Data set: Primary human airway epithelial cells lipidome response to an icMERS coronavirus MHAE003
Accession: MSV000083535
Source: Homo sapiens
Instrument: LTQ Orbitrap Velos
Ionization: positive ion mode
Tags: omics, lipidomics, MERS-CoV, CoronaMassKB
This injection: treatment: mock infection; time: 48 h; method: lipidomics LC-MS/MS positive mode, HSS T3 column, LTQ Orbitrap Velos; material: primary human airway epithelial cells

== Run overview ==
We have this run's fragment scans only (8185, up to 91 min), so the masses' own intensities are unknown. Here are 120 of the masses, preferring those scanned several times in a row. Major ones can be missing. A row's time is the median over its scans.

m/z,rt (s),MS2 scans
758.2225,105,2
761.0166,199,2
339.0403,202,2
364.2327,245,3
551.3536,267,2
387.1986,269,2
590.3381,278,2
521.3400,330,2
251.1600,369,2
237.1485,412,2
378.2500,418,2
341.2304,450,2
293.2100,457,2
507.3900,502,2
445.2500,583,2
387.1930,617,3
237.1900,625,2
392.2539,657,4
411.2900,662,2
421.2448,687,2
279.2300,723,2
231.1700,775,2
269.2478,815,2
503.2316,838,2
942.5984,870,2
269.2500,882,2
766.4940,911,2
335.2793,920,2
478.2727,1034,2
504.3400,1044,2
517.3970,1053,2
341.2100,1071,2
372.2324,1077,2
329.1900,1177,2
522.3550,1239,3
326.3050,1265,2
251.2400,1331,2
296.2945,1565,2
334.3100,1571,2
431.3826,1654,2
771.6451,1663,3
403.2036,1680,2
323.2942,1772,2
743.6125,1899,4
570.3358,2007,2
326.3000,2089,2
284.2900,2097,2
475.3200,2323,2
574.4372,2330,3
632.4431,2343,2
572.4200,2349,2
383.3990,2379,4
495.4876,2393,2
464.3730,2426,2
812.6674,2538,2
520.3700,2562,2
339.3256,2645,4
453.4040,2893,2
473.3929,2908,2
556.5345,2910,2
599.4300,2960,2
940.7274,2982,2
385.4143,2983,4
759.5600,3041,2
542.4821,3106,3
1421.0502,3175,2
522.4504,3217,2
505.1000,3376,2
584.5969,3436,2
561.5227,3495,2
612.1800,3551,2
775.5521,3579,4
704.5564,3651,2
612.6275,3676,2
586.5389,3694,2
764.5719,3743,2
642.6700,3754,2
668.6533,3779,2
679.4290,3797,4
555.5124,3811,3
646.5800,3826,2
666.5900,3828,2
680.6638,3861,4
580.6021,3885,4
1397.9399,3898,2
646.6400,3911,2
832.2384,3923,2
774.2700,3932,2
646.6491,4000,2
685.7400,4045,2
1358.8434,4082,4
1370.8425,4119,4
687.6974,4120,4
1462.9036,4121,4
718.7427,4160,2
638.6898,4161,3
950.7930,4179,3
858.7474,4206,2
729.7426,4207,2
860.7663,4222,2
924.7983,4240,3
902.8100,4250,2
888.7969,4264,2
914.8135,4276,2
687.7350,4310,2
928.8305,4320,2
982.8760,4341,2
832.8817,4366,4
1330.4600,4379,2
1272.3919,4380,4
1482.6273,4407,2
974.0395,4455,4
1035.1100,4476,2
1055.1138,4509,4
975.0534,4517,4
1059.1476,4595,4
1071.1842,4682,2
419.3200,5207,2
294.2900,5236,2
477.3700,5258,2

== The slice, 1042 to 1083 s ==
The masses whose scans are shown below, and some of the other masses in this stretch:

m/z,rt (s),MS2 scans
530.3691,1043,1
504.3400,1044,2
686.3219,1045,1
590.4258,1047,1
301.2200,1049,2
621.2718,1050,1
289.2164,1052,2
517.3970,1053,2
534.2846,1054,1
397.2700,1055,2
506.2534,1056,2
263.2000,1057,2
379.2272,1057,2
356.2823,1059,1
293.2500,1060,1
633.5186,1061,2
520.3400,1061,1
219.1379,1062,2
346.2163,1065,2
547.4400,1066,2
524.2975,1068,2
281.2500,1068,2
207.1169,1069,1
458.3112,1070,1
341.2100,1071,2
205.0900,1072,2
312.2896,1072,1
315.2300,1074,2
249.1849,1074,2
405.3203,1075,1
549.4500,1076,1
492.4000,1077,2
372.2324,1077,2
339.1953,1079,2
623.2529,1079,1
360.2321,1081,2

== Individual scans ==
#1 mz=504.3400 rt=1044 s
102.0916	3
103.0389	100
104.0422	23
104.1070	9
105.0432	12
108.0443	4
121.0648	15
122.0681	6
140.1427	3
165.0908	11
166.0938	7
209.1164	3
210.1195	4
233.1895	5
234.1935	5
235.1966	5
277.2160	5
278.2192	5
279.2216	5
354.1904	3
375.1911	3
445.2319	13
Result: Small ions: 104.1070 C5H14NO+, 103.0389 C4H7O3+.

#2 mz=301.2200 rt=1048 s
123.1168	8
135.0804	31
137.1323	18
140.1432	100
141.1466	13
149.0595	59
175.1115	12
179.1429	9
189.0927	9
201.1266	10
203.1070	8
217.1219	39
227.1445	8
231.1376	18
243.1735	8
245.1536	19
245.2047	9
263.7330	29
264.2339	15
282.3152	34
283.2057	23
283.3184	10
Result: Small ions: 137.1323 C10H17+, 123.1168 C9H15+.

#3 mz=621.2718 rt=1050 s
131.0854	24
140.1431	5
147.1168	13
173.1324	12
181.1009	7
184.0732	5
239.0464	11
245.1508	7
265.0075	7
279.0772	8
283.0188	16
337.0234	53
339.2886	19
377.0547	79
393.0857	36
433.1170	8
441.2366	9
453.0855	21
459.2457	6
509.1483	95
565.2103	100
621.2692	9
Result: Mass differences fit C4H8 to 565.2103. Small ions: 173.1324 C13H17+, 147.1168 C11H15+, 140.1431 C9H18N+, 131.0854 C10H11+.

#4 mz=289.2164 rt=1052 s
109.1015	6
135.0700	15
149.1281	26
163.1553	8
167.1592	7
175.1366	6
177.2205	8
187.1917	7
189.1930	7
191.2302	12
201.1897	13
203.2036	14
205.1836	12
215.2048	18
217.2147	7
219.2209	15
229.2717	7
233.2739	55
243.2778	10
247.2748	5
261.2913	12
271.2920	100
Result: Ion formula C19H29O2+; adduct and structure open. A better scan would help confirm this. Much of the strong signal is not assigned to this ion.

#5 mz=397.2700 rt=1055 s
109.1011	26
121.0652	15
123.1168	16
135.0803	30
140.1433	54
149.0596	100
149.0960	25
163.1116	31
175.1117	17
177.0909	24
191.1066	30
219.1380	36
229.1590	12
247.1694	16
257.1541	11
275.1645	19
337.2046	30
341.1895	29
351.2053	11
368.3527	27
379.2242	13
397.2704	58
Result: Small ions: 140.1433 C9H18N+, 123.1168 C9H15+, 121.0652 C8H9O+, 109.1011 C8H13+.

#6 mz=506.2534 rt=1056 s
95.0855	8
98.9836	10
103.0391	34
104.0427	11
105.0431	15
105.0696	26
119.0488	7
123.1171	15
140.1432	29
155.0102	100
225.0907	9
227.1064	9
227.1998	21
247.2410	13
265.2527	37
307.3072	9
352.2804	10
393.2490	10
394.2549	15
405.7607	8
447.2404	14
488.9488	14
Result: Small ions: 140.1432 C9H18N+, 123.1171 C9H15+, 105.0696 C8H9+, 103.0391 C4H7O3+, 95.0855 C7H11+.

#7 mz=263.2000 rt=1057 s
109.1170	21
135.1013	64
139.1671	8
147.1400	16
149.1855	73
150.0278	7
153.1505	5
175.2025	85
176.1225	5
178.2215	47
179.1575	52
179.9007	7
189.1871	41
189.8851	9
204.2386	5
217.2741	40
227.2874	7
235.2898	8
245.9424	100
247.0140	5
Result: Tentative composition C17H27O2+. A better scan would help confirm this. Much of the strong signal is not assigned to this ion.

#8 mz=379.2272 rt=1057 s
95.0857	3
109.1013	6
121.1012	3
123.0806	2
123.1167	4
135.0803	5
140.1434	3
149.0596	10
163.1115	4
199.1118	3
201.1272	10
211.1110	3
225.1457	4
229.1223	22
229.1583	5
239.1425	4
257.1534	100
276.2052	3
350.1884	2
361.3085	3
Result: Small ions: 109.1013 C8H13+. Candidate ion formulas, none certain: C25H31O3+, score 0.43.

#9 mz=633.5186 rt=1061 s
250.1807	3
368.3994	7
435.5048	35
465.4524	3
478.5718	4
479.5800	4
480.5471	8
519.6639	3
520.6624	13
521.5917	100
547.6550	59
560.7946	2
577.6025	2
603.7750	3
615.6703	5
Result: Likely inorganic or metal-containing ion. A better scan would help confirm this.

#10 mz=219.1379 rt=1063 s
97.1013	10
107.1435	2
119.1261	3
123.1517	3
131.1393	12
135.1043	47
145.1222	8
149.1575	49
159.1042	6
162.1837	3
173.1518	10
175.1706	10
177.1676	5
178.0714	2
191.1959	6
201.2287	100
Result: Ion formula C14H19O2+; adduct and structure open. A better scan would help confirm this. Much of the strong signal is not assigned to this ion.

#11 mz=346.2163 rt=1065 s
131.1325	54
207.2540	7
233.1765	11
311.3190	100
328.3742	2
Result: Tentative composition C24H28NO+. A better scan would help confirm this. Much of the strong signal is not assigned to this ion.

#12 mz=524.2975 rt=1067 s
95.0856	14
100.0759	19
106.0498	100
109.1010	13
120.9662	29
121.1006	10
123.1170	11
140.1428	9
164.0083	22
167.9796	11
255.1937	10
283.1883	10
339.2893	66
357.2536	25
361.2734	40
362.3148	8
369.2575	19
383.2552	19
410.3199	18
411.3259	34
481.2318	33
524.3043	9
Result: Likely the lipid LPS 18:1 (C24H46NO9P, [M+H]+).
Peak formulas, by exact mass: 95.0856: C7H11+ | 100.0759: C5H10NO+ | 106.0498: C3H8NO3+ | 109.1010: C8H13+ | 121.1006: C9H13+ | 123.1170: C9H15+ | 140.1428: C9H18N+ | 255.1937: C15H27O3+ | 283.1883: C16H27O4+ | 339.2893: C21H39O3+ | 357.2536: C20H38O3P+ | 361.2734: C23H37O3+ | 369.2575: C21H38O3P+ | 383.2552: C18H40O6P+

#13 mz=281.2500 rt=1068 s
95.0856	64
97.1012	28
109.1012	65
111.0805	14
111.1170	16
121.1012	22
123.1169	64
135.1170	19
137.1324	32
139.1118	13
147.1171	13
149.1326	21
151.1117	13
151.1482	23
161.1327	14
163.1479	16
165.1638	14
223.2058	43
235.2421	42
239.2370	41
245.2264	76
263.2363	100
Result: Unassigned.

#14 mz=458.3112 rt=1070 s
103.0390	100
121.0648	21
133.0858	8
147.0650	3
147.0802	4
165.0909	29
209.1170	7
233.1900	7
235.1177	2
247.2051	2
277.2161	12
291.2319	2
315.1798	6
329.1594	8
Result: C24H44NO7+; most likely C24H40O7 as [M+NH4]+. No structure assigned. Likely class: Benzene and substituted derivatives.
Peak formulas, by exact mass: 103.0390: C4H7O3+ | 121.0648: C8H9O+ | 165.0909: C10H13O2+ | 209.1170: C12H17O3+ | 233.1900: C16H25O+ | 277.2161: C18H29O2+ | 315.1798: C16H27O6+ | 329.1594: C16H25O7+
Structure candidates for C24H40O7 [M+NH4]+, most likely first: CCCCCC(C)(C)c1ccc(OCCOCCOCCOCCOCC(=O)O)cc1, p=0.20 | CC(C)(C)CC(C)(C)c1ccc(OCCOCCOCCOCCOCC(=O)O)cc1 (in silico), p=0.16 | none of these, p=0.64

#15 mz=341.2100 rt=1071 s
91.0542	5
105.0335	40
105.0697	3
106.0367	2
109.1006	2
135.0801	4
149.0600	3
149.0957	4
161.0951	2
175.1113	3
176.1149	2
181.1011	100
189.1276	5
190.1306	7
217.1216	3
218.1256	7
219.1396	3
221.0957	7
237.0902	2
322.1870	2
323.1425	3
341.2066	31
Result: Tentative composition C22H29O3+.
Peak formulas, by exact mass: 91.0542: C7H7+ | 105.0335: C7H5O+ | 135.0801: C9H11O+ | 181.1011: C14H13+ | 189.1276: C13H17O+

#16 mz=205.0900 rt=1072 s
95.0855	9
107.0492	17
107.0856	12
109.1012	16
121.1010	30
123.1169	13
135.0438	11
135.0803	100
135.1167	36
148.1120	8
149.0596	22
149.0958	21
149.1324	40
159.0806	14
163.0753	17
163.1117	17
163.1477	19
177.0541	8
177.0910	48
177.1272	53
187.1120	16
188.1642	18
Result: Small ions: 123.1169 C9H15+, 109.1012 C8H13+, 95.0855 C7H11+.

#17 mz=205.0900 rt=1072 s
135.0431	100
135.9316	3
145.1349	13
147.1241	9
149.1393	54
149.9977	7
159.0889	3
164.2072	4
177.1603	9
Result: No annotation.

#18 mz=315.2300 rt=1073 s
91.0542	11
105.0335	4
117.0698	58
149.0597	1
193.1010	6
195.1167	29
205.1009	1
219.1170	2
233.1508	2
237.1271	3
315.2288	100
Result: Small ions: 117.0698 C9H9+, 91.0542 C7H7+. Commonly read as 91.0542 (benzyl or tropylium), though other structures fit. Candidate ion formulas, none certain: C21H31O2+, score 0.14.

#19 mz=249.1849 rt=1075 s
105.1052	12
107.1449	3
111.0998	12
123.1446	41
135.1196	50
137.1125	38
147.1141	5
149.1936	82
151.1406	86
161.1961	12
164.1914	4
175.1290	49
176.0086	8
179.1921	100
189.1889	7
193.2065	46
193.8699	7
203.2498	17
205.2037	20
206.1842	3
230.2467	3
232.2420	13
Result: Tentative composition C16H25O2+. A better scan would help confirm this. Much of the strong signal is not assigned to this ion.

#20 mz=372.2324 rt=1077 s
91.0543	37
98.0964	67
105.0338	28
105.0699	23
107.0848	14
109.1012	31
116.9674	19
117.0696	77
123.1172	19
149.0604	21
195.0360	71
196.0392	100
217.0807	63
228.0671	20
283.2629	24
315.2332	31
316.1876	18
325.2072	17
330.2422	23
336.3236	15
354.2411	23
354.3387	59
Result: Small ions: 123.1172 C9H15+, 117.0696 C9H9+, 109.1012 C8H13+, 107.0848 C8H11+, 105.0699 C8H9+, 98.0964 C6H12N+, 91.0543 C7H7+. Commonly read as 91.0543 (benzyl or tropylium), though other structures fit.

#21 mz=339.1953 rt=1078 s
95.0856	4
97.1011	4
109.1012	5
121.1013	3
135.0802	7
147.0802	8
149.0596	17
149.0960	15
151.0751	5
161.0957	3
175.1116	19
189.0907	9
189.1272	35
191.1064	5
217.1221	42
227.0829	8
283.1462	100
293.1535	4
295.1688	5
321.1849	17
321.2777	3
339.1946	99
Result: Ion formula C22H27O3+; adduct and structure open.
Peak formulas, by exact mass: 95.0856: C7H11+ | 109.1012: C8H13+ | 135.0802: C9H11O+ | 147.0802: C10H11O+ | 149.0596: C9H9O2+ | 149.0960: C10H13O+ | 151.0751: C9H11O2+ | 175.1116: C12H15O+ | 189.0907: C12H13O2+ | 189.1272: C13H17O+ | 191.1064: C12H15O2+ | 217.1221: C14H17O2+ | 295.1688: C20H23O2+ (loss of C2H4O) | 321.1849: C22H25O2+ (loss of H2O) | 339.1946: precursor

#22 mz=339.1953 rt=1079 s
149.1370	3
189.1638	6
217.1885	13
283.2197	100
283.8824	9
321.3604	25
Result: Ion formula C22H27O3+; adduct and structure open. A better scan would help confirm this. Much of the strong signal is not assigned to this ion.

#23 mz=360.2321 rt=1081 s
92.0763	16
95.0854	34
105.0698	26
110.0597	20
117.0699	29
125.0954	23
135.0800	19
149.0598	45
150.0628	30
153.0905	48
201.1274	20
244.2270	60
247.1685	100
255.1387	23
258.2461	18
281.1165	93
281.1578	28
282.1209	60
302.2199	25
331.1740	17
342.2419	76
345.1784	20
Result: Small ions: 117.0699 C9H9+, 105.0698 C8H9+, 95.0854 C7H11+.

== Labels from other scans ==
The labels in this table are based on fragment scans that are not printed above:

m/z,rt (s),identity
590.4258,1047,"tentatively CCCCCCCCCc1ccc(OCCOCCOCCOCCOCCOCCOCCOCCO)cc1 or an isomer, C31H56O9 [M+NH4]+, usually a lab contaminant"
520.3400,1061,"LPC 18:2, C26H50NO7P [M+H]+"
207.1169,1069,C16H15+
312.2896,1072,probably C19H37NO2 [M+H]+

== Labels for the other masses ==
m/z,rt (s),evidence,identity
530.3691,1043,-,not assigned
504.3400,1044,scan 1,not assigned
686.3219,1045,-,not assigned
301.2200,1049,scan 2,not assigned
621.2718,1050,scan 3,not assigned
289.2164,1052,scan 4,probably C19H29O2+ (the spectrum may be mixed)
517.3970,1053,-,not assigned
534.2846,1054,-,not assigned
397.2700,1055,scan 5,not assigned
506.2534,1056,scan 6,not assigned
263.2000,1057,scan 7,tentatively C17H27O2+ (the spectrum may be mixed)
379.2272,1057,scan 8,not assigned
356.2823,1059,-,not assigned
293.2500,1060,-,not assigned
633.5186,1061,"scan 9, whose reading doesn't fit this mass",not assigned
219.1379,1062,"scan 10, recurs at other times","probably C14H19O2+ (the spectrum may be mixed) (perhaps background, or a peak's tail)"
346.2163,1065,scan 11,tentatively C24H28NO+ (the spectrum may be mixed)
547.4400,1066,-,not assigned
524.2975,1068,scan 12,"likely LPS 18:1, C24H46NO9P [M+H]+"
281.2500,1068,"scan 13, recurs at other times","not assigned (perhaps background, or a peak's tail)"
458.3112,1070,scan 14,probably C24H40O7 [M+NH4]+
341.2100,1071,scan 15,tentatively C22H29O3+
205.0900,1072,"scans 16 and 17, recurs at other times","not assigned (perhaps background, or a peak's tail)"
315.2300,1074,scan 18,not assigned
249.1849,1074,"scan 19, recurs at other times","tentatively C16H25O2+ (the spectrum may be mixed) (perhaps background, or a peak's tail)"
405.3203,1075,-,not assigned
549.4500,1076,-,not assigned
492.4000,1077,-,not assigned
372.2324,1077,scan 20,not assigned
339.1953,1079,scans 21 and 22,C22H27O3+
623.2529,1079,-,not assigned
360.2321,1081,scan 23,not assigned